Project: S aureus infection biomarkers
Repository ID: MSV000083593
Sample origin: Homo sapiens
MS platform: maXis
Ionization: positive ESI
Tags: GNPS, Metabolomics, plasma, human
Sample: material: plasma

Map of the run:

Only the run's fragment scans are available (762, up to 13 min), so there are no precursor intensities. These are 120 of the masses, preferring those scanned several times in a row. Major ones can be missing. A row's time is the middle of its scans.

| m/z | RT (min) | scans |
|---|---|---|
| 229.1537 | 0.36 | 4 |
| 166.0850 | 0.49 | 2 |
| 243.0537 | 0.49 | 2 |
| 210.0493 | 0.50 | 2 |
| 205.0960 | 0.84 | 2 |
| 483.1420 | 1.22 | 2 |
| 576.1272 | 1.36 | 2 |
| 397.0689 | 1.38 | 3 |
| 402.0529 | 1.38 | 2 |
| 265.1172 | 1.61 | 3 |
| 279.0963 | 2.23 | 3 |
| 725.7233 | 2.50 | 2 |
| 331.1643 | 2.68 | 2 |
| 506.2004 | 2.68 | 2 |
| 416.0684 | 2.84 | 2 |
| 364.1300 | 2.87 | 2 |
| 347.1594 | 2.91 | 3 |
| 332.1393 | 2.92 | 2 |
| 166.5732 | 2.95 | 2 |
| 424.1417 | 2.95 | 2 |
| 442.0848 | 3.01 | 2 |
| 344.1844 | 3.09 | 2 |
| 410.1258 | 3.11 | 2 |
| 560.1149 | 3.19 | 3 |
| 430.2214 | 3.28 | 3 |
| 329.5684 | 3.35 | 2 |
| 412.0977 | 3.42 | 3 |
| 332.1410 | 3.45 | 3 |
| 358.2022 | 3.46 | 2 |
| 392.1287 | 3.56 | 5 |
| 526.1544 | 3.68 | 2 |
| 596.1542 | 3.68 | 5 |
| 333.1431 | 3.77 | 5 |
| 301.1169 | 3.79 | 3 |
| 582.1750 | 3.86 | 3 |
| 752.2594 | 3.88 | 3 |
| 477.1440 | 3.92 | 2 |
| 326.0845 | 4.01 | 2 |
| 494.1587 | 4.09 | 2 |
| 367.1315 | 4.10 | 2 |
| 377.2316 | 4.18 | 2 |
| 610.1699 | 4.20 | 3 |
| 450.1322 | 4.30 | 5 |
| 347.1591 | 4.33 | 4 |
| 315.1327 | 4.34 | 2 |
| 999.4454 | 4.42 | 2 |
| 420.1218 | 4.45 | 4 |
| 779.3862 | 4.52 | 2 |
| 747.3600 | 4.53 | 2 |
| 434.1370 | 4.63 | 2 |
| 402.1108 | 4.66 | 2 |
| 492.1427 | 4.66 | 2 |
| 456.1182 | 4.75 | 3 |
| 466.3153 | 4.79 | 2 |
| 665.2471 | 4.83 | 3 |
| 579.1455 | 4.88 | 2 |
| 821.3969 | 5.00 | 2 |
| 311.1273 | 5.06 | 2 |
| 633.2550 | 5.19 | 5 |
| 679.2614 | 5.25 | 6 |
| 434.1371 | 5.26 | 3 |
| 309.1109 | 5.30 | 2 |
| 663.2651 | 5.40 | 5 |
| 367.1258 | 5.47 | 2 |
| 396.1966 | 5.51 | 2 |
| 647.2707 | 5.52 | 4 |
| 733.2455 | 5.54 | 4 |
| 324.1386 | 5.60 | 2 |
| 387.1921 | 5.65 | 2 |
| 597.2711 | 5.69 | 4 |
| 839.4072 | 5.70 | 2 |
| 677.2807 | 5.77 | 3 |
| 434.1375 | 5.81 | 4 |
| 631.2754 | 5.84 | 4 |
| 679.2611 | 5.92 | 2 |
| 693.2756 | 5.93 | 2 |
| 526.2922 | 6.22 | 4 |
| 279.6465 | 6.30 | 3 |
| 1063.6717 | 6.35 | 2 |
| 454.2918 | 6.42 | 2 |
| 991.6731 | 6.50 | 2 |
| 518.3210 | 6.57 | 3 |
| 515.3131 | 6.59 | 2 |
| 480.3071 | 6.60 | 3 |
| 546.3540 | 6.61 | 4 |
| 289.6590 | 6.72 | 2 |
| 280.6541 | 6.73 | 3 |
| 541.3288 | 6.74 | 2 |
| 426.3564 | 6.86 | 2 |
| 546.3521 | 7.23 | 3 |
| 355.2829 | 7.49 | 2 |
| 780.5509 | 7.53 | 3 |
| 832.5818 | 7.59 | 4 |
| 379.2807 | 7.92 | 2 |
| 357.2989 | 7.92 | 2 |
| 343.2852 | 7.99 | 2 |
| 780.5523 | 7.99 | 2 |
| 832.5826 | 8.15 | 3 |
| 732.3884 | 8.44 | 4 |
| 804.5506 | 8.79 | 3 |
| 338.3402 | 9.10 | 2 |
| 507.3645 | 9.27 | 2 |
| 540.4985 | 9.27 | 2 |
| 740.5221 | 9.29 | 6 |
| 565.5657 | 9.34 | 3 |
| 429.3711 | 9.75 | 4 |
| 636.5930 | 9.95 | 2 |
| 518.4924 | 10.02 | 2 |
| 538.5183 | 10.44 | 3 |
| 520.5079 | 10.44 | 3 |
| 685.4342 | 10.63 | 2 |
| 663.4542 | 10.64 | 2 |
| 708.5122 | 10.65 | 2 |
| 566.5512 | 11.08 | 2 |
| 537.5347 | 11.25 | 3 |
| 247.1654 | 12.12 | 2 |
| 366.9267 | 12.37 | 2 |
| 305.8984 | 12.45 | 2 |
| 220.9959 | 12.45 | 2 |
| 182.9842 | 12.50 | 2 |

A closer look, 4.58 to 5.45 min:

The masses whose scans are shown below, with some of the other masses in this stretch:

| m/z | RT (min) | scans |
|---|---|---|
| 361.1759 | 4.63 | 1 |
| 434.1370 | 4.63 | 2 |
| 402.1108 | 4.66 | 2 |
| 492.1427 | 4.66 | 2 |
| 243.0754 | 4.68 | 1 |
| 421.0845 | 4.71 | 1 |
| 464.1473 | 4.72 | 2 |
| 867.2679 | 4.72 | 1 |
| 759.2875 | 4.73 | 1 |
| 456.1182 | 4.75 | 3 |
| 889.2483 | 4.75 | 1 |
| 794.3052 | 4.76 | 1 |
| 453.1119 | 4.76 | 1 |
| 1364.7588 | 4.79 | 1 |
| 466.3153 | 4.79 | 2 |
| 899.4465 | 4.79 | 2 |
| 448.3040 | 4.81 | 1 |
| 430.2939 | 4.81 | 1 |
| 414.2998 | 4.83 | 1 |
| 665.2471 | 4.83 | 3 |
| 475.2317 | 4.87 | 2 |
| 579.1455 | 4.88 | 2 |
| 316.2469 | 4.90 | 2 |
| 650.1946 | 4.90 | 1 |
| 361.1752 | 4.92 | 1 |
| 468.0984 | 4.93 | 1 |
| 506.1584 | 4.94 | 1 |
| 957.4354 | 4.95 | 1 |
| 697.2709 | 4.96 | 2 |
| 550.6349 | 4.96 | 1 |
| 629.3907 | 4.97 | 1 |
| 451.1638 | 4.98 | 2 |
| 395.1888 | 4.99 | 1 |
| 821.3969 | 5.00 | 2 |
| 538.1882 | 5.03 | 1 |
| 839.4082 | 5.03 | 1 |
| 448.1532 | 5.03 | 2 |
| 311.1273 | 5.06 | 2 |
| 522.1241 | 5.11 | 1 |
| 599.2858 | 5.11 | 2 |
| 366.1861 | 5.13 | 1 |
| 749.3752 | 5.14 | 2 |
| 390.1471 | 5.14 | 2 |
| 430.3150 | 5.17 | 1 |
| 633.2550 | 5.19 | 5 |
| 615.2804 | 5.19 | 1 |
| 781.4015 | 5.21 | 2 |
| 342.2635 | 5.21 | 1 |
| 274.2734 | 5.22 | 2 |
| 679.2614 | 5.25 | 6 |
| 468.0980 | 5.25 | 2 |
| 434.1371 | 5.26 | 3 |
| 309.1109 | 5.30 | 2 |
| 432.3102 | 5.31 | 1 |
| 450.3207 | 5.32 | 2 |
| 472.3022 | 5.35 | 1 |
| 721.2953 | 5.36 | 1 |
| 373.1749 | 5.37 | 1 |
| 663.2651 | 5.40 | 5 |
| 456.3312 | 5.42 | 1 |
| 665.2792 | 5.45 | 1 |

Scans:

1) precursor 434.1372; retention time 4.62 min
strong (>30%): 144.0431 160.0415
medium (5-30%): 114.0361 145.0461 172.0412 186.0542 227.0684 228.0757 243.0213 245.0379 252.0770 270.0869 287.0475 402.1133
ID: Assigned product ions: 287.0475 C14H11N2O3S+, 160.0415 C6H10NO2S+, 144.0431 C9H6NO+. Tentatively COC(=O)C(NC(=O)c1c(-c2ccccc2)noc1C)C1NC(C(=O)O)C(C)(C)S1 or a related isomer (C20H23N3O6S, [M+H]+). Class: Carboxylic acids and derivatives.
Chance of each structure for C20H23N3O6S [M+H]+: COC(=O)C(NC(=O)c1c(-c2ccccc2)noc1C)C1NC(C(=O)O)C(C)(C)S1: 0.27; something else: 0.73

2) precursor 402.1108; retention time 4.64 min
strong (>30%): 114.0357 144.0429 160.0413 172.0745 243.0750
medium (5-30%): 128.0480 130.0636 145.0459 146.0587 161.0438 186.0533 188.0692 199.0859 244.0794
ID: [M+H]+ of oxacillin (C19H19N3O5S); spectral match. Cc1onc(-c2ccccc2)c1C(=O)NC1C(=O)N2C1SC(C)(C)C2C(=O)O

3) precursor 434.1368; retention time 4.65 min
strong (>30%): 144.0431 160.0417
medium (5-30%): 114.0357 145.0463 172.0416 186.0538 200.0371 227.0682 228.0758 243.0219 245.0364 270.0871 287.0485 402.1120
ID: Assigned product ions: 160.0417 C6H10NO2S+, 144.0431 C9H6NO+. Tentatively COC(=O)C(NC(=O)c1c(-c2ccccc2)noc1C)C1NC(C(=O)O)C(C)(C)S1 or a related isomer (C20H23N3O6S, [M+H]+).
Chance of each structure for C20H23N3O6S [M+H]+: COC(=O)C(NC(=O)c1c(-c2ccccc2)noc1C)C1NC(C(=O)O)C(C)(C)S1: 0.27; something else: 0.73

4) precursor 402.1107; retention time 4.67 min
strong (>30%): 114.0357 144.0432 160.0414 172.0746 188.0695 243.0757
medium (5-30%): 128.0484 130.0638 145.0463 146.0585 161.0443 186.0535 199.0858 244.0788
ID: Assigned product ions: 160.0414 C6H10NO2S+, 144.0432 C9H6NO+. Level 2: oxacillin | C19H19N3O5S | [M+H]+ | Cc1onc(-c2ccccc2)c1C(=O)NC1C(=O)N2C1SC(C)(C)C2C(=O)O

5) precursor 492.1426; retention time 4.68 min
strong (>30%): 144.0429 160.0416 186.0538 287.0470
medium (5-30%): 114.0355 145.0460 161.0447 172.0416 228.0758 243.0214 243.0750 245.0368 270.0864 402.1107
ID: Assigned ions: 402.1107 C19H20N3O5S+, 287.0470 C14H11N2O3S+, 228.0758 C12H10N3O2+, 160.0416 C6H10NO2S+, 144.0429 C9H6NO+, 114.0355 C5H8NS+. Best ion formula, uncertain: C22H26N3O8S+.

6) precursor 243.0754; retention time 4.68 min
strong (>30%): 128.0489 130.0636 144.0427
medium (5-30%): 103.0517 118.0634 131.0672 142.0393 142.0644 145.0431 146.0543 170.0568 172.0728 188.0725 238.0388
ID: Fragments: 144.0427 C9H6NO+, 142.0644 C10H8N+, 130.0636 C9H8N+, 128.0489 C9H6N+. Likely formula C13H10N2O3 ([M+H]+, ion C13H11N2O3+).

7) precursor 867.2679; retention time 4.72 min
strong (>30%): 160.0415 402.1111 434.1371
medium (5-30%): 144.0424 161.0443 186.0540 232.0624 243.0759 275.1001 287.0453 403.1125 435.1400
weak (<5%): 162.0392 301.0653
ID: Best ion formula, uncertain: C40H47N6O12S2+. Another ion of the same compound would help confirm this.

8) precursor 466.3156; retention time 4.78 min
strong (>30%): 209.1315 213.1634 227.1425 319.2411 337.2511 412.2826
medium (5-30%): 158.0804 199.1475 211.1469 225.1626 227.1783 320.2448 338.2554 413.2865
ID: Peaks explained: 412.2826 C26H38NO3+, 337.2511 C24H33O+. Neutral formula C26H43NO6 ([M+H]+); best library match glycocholic acid, SMILES C1(C(C)CCC(=O)NCC(=O)O)CCC2C3C(O)CC4CC(O)CCC4(C)C3CC(O)C12C. Regioisomers cannot be ruled out by MS2.

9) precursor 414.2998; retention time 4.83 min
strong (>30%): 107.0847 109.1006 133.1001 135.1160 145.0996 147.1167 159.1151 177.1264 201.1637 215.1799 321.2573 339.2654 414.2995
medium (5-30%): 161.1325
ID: Assigned product ions: 201.1637 C15H21+, 147.1167 C11H15+. Likely Glycoursodeoxycholic acid, CC(CCC(=O)NCC(=O)O)C1CCC2C3C(O)CC4CC(O)CCC4(C)C3CCC12C (C26H43NO5, [M+H-2H2O]+).
Chance of each structure for C26H43NO5 [M+H-2H2O]+: Glycoursodeoxycholic acid, CC(CCC(=O)NCC(=O)O)C1CCC2C3C(O)CC4CC(O)CCC4(C)C3CCC12C: 0.82; Glycohyodeoxycholic acid, CC(CCC(=O)NCC(=O)O)C1CCC2C3CC(O)C4CC(O)CCC4(C)C3CCC12C: 0.05; glycodeoxycholic acid, CC(CCC(=O)NCC(=O)O)C1CCC2C3CCC4CC(O)CCC4(C)C3CC(O)C12C: 0.03; something else: 0.10

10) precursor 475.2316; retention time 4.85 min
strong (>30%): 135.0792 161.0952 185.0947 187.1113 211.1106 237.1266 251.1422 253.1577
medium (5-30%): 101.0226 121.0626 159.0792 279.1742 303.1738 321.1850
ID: Fragments: 253.1577 C18H21O+, 161.0952 C11H13O+. Formula C26H34O8, ion [M+H]+. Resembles Methylprednisolone hemisuccinate (CC12CC(O)C3C(CC(C)C4=CC(=O)C=CC43C)C1CCC2(O)C(=O)COC(=O)CCC(=O)O) but not peak for peak; possibly an isomer.

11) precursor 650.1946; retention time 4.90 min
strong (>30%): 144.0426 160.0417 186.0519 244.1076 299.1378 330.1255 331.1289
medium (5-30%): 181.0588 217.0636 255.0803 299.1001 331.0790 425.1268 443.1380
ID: Peaks explained: 443.1380 C29H19N2O3+, 299.1378 C17H19N2O3+, 181.0588 C8H9N2O3+, 144.0426 C9H6NO+. Best ion formula, uncertain: C32H32N3O12+.

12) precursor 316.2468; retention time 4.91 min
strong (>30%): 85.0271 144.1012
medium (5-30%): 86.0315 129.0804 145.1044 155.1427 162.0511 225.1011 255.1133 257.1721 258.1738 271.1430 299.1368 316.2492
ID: Fragments: 257.1721 C14H25O4+, 144.1012 C7H14NO2+, 85.0271 C4H5O2+. CAR 10:0, C17H33NO4, [M+H]+; acylcarnitine by its class-specific fragments.

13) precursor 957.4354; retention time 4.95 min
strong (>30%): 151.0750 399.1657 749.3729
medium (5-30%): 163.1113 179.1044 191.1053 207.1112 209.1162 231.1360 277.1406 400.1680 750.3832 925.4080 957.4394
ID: Fragments: 191.1053 C12H15O2+, 151.0750 C9H11O2+. Likely formula C47H64N4O17 ([M+H]+, ion C47H65N4O17+).
Chance of each structure for C47H64N4O17 [M+H]+: COC1C=COC2(C)Oc3c(C)c(O)c4c(O)c(c(C=NN5CCN(C)CC5)c(O)c4c3C2=O)NC(=O)C(C)=CC=CC(C)C(O)C(C)C(O)C(C)C(OC2OC(C(=O)O)C(O)C(O)C2O)C1C (in silico): 0.12; something else: 0.88

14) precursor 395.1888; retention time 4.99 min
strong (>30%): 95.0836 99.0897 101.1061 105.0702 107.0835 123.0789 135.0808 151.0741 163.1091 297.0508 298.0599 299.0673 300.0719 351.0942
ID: Low-mass fragments fit 105.0702 C8H9+, 101.1061 C5H13N2+.

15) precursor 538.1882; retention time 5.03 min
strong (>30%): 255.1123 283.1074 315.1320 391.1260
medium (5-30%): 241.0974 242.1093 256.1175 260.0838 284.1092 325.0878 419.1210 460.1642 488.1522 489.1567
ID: Fragments: 488.1522 C24H17F3N9+, 419.1210 C22H14F3N6+, 283.1074 C14H12FN6+. Best formula C25H22F3N9O2 as [M+H]+; not identified further.

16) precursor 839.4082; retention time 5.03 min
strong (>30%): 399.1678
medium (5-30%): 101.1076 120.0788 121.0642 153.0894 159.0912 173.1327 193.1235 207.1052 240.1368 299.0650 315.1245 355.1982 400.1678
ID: Low-mass fragments fit 101.1076 C5H13N2+.

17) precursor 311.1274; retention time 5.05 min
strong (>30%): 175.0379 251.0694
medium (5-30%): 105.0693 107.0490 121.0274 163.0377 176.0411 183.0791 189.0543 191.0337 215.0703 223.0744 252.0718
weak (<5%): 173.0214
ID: Assigned ions: 251.0694 C16H11O3+, 215.0703 C13H11O3+, 191.0337 C10H7O4+, 189.0543 C11H9O3+, 175.0379 C10H7O3+, 121.0274 C7H5O2+. The ion is C19H19O4+.

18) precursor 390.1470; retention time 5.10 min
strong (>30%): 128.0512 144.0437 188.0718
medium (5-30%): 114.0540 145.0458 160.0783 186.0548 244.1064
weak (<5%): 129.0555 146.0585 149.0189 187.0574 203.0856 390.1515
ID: Assigned product ions: 188.0718 C8H14NO2S+, 186.0548 C11H8NO2+, 144.0437 C9H6NO+, 128.0512 C6H10NS+. Likely formula C19H23N3O4S ([M+H]+, ion C19H24N3O4S+). Class: Carboxylic acids and derivatives.
Chance of each structure for C19H23N3O4S [M+H]+: COC(=O)C1NC(CNC(=O)c2c(-c3ccccc3)noc2C)SC1(C)C (in silico): 0.21; something else: 0.79

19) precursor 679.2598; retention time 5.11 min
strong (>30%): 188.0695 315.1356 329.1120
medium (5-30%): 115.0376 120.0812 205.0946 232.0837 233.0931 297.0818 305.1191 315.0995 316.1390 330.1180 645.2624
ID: Low-mass fragments fit 115.0376 C5H7O3+.

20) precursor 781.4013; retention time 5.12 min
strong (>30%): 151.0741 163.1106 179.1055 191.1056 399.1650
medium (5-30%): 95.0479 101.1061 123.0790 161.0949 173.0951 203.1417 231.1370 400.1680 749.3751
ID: Likely 25-O-Desacetyl rifabutin, COC1C=COC2(C)Oc3c(C)c(O)c4c(O)c(c(C=NN5CCN(C)CC5)c(O)c4c3C2=O)NC(=O)C(C)=CC=CC(C)C(O)C(C)C(O)C(C)C(O)C1C (C41H56N4O11, [M+H]+).
Chance of each structure for C41H56N4O11 [M+H]+: 25-O-Desacetyl rifabutin, COC1C=COC2(C)Oc3c(C)c(O)c4c(O)c(c(C=NN5CCN(C)CC5)c(O)c4c3C2=O)NC(=O)C(C)=CC=CC(C)C(O)C(C)C(O)C(C)C(O)C1C: 0.74; something else: 0.26

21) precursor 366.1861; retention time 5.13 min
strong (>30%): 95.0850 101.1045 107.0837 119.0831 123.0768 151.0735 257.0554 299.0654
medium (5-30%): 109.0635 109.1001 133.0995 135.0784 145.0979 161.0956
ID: Low-mass fragments fit 109.1001 C8H13+, 95.0850 C7H11+.

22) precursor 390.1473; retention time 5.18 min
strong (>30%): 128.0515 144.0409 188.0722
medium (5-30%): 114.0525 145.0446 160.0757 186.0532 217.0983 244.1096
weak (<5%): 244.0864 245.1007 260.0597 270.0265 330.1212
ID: Assigned ions: 188.0722 C8H14NO2S+, 160.0757 C10H10NO+, 128.0515 C6H10NS+. Likely formula C19H23N3O4S ([M+H]+, ion C19H24N3O4S+). Class: Carboxylic acids and derivatives.
Chance of each structure for C19H23N3O4S [M+H]+: COC(=O)C1NC(CNC(=O)c2c(-c3ccccc3)noc2C)SC1(C)C (in silico): 0.21; something else: 0.79

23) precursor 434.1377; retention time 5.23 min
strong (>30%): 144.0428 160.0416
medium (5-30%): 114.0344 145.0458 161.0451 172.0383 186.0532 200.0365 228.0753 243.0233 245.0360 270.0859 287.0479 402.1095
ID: Fragments: 287.0479 C14H11N2O3S+, 228.0753 C12H10N3O2+, 160.0416 C6H10NO2S+, 144.0428 C9H6NO+. Tentatively COC(=O)C(NC(=O)c1c(-c2ccccc2)noc1C)C1NC(C(=O)O)C(C)(C)S1 or a related isomer (C20H23N3O6S, [M+H]+).
Chance of each structure for C20H23N3O6S [M+H]+: COC(=O)C(NC(=O)c1c(-c2ccccc2)noc1C)C1NC(C(=O)O)C(C)(C)S1: 0.25; something else: 0.75

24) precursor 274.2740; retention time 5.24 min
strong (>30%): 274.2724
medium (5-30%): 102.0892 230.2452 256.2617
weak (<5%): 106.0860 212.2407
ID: Fragments: 256.2617 C16H34NO+, 230.2452 C14H32NO+. Likely formula C16H35NO2 ([M+H]+, ion C16H36NO2+).
Chance of each structure for C16H35NO2 [M+H]+: Lauryldiethanolamine, CCCCCCCCCCCCN(CCO)CCO: 0.44; something else: 0.56

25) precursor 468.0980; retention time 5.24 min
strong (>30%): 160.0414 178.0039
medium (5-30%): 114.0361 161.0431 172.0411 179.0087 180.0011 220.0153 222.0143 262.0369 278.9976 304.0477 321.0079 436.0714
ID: Peaks explained: 436.0714 C19H19ClN3O5S+, 321.0079 C14H10ClN2O3S+, 178.0039 C9H5ClNO+, 172.0411 C7H10NO2S+, 160.0414 C6H10NO2S+, 114.0361 C5H8NS+. [M+H]+ of C20H22ClN3O6S; best candidate, uncertain: COC(=O)C(NC(=O)c1c(-c2ccccc2Cl)noc1C)C1NC(C(=O)O)C(C)(C)S1. Class: Carboxylic acids and derivatives.
Chance of each structure for C20H22ClN3O6S [M+H]+: COC(=O)C(NC(=O)c1c(-c2ccccc2Cl)noc1C)C1NC(C(=O)O)C(C)(C)S1: 0.68; something else: 0.32

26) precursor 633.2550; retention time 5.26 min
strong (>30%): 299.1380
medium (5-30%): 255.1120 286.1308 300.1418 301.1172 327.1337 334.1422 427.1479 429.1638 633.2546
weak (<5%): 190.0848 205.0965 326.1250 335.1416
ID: Fragments: 427.1479 C22H23N2O7+, 334.1422 C21H20NO3+, 301.1172 C16H17N2O4+, 299.1380 C17H19N2O3+, 286.1308 C19H16N3+, 255.1120 C15H15N2O2+. Best ion formula, uncertain: C33H37N4O9+.

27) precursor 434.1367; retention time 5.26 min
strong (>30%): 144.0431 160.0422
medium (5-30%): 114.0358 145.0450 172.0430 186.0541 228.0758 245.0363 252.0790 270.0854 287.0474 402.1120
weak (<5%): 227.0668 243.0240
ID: Peaks explained: 287.0474 C14H11N2O3S+, 160.0422 C6H10NO2S+, 144.0431 C9H6NO+, 114.0358 C5H8NS+. Tentatively COC(=O)C(NC(=O)c1c(-c2ccccc2)noc1C)C1NC(C(=O)O)C(C)(C)S1 or a related isomer (C20H23N3O6S, [M+H]+). Class: Carboxylic acids and derivatives.
Chance of each structure for C20H23N3O6S [M+H]+: COC(=O)C(NC(=O)c1c(-c2ccccc2)noc1C)C1NC(C(=O)O)C(C)(C)S1: 0.25; something else: 0.75

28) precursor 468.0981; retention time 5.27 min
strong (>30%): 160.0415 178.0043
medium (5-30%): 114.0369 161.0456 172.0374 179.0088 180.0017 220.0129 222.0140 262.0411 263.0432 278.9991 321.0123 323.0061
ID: Peaks explained: 178.0043 C9H5ClNO+, 160.0415 C6H10NO2S+, 114.0369 C5H8NS+. [M+H]+ of C20H22ClN3O6S; best candidate, uncertain: COC(=O)C(NC(=O)c1c(-c2ccccc2Cl)noc1C)C1NC(C(=O)O)C(C)(C)S1. Class: Carboxylic acids and derivatives.
Chance of each structure for C20H22ClN3O6S [M+H]+: COC(=O)C(NC(=O)c1c(-c2ccccc2Cl)noc1C)C1NC(C(=O)O)C(C)(C)S1: 0.66; something else: 0.34

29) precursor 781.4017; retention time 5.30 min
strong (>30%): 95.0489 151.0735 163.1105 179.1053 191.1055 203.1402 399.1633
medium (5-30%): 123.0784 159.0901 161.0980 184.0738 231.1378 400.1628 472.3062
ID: Assigned product ions: 191.1055 C12H15O2+, 179.1053 C11H15O2+, 163.1105 C11H15O+, 151.0735 C9H11O2+. Likely 25-O-Desacetyl rifabutin, COC1C=COC2(C)Oc3c(C)c(O)c4c(O)c(c(C=NN5CCN(C)CC5)c(O)c4c3C2=O)NC(=O)C(C)=CC=CC(C)C(O)C(C)C(O)C(C)C(O)C1C (C41H56N4O11, [M+H]+).
Chance of each structure for C41H56N4O11 [M+H]+: 25-O-Desacetyl rifabutin, COC1C=COC2(C)Oc3c(C)c(O)c4c(O)c(c(C=NN5CCN(C)CC5)c(O)c4c3C2=O)NC(=O)C(C)=CC=CC(C)C(O)C(C)C(O)C(C)C(O)C1C: 0.71; something else: 0.29

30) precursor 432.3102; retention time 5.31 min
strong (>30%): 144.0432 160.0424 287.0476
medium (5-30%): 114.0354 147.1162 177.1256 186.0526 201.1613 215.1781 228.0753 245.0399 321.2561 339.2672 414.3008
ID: Peaks explained: 339.2672 C24H35O+, 201.1613 C15H21+, 144.0432 C9H6NO+. [M+H-H2O]+ of C26H43NO5; probably Glycoursodeoxycholic acid, CC(CCC(=O)NCC(=O)O)C1CCC2C3C(O)CC4CC(O)CCC4(C)C3CCC12C or a near isomer. Class: Steroids and steroid derivatives.

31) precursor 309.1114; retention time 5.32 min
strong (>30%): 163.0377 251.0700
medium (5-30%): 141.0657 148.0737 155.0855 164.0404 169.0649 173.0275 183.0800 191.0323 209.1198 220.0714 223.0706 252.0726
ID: Fragments: 251.0700 C16H11O3+, 163.0377 C9H7O3+. Likely formula C19H16O4 ([M+H]+, ion C19H17O4+).

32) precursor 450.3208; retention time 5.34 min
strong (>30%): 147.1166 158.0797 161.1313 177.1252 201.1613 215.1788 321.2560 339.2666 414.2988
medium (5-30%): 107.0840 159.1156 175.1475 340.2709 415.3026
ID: Assigned ions: 414.2988 C26H40NO3+, 339.2666 C24H35O+, 321.2560 C24H33+, 215.1788 C16H23+, 201.1613 C15H21+, 158.0797 C7H12NO3+. Likely Glycoursodeoxycholic acid, CC(CCC(=O)NCC(=O)O)C1CCC2C3C(O)CC4CC(O)CCC4(C)C3CCC12C (C26H43NO5, [M+H]+).
Chance of each structure for C26H43NO5 [M+H]+: Glycoursodeoxycholic acid, CC(CCC(=O)NCC(=O)O)C1CCC2C3C(O)CC4CC(O)CCC4(C)C3CCC12C: 0.83; glycodeoxycholic acid, CC(CCC(=O)NCC(=O)O)C1CCC2C3CCC4CC(O)CCC4(C)C3CC(O)C12C: 0.03; something else: 0.14

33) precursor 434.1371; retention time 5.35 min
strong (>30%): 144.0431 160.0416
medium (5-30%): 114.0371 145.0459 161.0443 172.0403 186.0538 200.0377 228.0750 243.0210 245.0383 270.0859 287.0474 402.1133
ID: Fragment formulas: 160.0416 C6H10NO2S+, 144.0431 C9H6NO+. Tentatively COC(=O)C(NC(=O)c1c(-c2ccccc2)noc1C)C1NC(C(=O)O)C(C)(C)S1 or a related isomer (C20H23N3O6S, [M+H]+).
Chance of each structure for C20H23N3O6S [M+H]+: COC(=O)C(NC(=O)c1c(-c2ccccc2)noc1C)C1NC(C(=O)O)C(C)(C)S1: 0.25; something else: 0.75

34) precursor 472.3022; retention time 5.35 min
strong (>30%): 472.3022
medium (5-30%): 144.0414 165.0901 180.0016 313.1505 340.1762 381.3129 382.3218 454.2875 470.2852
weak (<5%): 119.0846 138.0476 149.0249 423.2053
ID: Elutes with scan 32, and the two masses fit one molecule, C26H43NO5, as [M+H]+ there and [M+Na]+ here. That would make the ion C26H43NNaO5+.
Chance of each structure for C26H43NO5 [M+Na]+: glycodeoxycholic acid, CC(CCC(=O)NCC(=O)O)C1CCC2C3CCC4CC(O)CCC4(C)C3CC(O)C12C: 0.20; Glycohyodeoxycholic acid, CC(CCC(=O)NCC(=O)O)C1CCC2C3CC(O)C4CC(O)CCC4(C)C3CCC12C: 0.05; Glycoursodeoxycholic acid, CC(CCC(=O)NCC(=O)O)C1CCC2C3C(O)CC4CC(O)CCC4(C)C3CCC12C: 0.03; something else: 0.72

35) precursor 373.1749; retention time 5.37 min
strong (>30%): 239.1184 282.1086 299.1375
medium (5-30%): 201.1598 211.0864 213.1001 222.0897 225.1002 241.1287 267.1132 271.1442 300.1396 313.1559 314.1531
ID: Unassigned.

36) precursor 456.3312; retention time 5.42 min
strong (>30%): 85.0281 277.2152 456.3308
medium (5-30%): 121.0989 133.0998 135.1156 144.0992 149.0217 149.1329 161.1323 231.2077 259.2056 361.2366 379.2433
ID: Best ion formula, uncertain: C25H46NO6+. A better scan would help confirm this.

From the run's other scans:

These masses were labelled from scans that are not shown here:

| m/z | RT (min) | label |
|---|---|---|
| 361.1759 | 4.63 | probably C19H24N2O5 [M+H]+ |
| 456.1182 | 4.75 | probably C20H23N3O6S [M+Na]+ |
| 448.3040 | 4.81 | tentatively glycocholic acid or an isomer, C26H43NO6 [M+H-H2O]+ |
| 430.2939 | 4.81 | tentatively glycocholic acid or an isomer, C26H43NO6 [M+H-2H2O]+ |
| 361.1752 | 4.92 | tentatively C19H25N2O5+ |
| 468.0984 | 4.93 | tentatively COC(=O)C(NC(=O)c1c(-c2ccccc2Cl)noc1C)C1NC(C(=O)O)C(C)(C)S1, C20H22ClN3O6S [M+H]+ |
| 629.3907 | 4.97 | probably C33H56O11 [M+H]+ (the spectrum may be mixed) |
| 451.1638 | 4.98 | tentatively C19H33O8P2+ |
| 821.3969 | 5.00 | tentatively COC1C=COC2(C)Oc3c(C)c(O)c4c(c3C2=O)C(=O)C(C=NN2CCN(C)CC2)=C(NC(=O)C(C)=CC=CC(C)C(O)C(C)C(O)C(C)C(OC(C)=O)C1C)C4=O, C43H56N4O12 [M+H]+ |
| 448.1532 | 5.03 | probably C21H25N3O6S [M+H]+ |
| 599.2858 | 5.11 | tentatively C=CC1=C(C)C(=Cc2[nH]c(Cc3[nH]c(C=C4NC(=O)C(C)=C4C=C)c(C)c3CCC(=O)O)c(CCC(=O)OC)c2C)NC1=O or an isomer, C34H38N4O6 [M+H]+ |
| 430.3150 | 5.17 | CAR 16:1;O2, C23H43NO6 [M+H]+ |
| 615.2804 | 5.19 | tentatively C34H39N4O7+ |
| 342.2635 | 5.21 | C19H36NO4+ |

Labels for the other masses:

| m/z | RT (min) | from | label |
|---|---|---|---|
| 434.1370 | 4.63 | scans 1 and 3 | tentatively COC(=O)C(NC(=O)c1c(-c2ccccc2)noc1C)C1NC(C(=O)O)C(C)(C)S1 or an isomer, C20H23N3O6S [M+H]+ |
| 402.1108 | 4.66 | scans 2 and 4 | putatively oxacillin, C19H19N3O5S [M+H]+ |
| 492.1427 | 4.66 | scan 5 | tentatively C22H26N3O8S+ |
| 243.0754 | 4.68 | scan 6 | probably C13H10N2O3 [M+H]+ |
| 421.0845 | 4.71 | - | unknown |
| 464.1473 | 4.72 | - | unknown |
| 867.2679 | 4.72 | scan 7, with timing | probably [2M+H]+ of the molecule that gives 456.1182 (C20H23N3O6S) |
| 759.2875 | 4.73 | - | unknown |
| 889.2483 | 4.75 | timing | probably [2M+Na]+ of the molecule that gives 456.1182 (C20H23N3O6S) |
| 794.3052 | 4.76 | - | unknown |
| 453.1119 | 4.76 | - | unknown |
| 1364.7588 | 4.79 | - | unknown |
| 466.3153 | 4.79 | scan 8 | putatively glycocholic acid, C26H43NO6 [M+H]+ |
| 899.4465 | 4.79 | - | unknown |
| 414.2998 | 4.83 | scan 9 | likely Glycoursodeoxycholic acid, C26H43NO5 [M+H-2H2O]+ |
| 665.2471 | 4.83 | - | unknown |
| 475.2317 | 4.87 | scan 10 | tentatively Methylprednisolone hemisuccinate or an isomer, C26H34O8 [M+H]+ |
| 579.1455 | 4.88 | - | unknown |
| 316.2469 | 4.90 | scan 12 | CAR 10:0, C17H33NO4 [M+H]+ |
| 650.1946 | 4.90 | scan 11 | tentatively C32H32N3O12+ |
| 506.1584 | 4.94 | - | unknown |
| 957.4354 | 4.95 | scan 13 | probably C47H64N4O17 [M+H]+ |
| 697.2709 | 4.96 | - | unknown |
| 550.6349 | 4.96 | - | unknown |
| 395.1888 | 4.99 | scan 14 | unknown |
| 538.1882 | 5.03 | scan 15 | probably C25H22F3N9O2 [M+H]+ |
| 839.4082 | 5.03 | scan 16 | unknown |
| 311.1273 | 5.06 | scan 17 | C19H19O4+ |
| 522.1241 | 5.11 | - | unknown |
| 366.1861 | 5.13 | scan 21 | unknown |
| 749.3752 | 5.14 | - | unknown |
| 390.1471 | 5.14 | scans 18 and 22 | probably C19H23N3O4S [M+H]+ |
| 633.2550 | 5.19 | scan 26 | tentatively C33H37N4O9+ |
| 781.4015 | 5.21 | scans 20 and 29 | likely 25-O-Desacetyl rifabutin, C41H56N4O11 [M+H]+ |
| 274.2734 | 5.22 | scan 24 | probably C16H35NO2 [M+H]+ |
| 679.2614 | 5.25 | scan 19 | unknown |
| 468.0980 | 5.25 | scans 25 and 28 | tentatively COC(=O)C(NC(=O)c1c(-c2ccccc2Cl)noc1C)C1NC(C(=O)O)C(C)(C)S1, C20H22ClN3O6S [M+H]+ |
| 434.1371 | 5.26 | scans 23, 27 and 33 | tentatively COC(=O)C(NC(=O)c1c(-c2ccccc2)noc1C)C1NC(C(=O)O)C(C)(C)S1 or an isomer, C20H23N3O6S [M+H]+ |
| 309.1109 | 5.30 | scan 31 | probably C19H16O4 [M+H]+ |
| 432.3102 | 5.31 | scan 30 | likely Glycoursodeoxycholic acid or an isomer, C26H43NO5 [M+H-H2O]+ |
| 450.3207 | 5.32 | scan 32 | likely Glycoursodeoxycholic acid, C26H43NO5 [M+H]+ |
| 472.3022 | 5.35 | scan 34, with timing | probably [M+Na]+ of the molecule that gives 450.3207 (likely Glycoursodeoxycholic acid) |
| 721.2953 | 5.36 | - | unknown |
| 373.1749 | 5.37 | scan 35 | unknown |
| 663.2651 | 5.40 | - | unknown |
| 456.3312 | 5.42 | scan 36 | tentatively C25H46NO6+ |
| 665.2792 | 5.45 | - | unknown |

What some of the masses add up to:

- At 4.75 min, 3 masses probably come from one molecule, C20H23N3O6S: 456.1182 [M+Na]+, 867.2679 [2M+H]+ and 889.2483 [2M+Na]+.
- At 5.32 min, 2 masses probably come from one molecule, likely Glycoursodeoxycholic acid (C26H43NO5): 450.3207 [M+H]+ and 472.3022 [M+Na]+.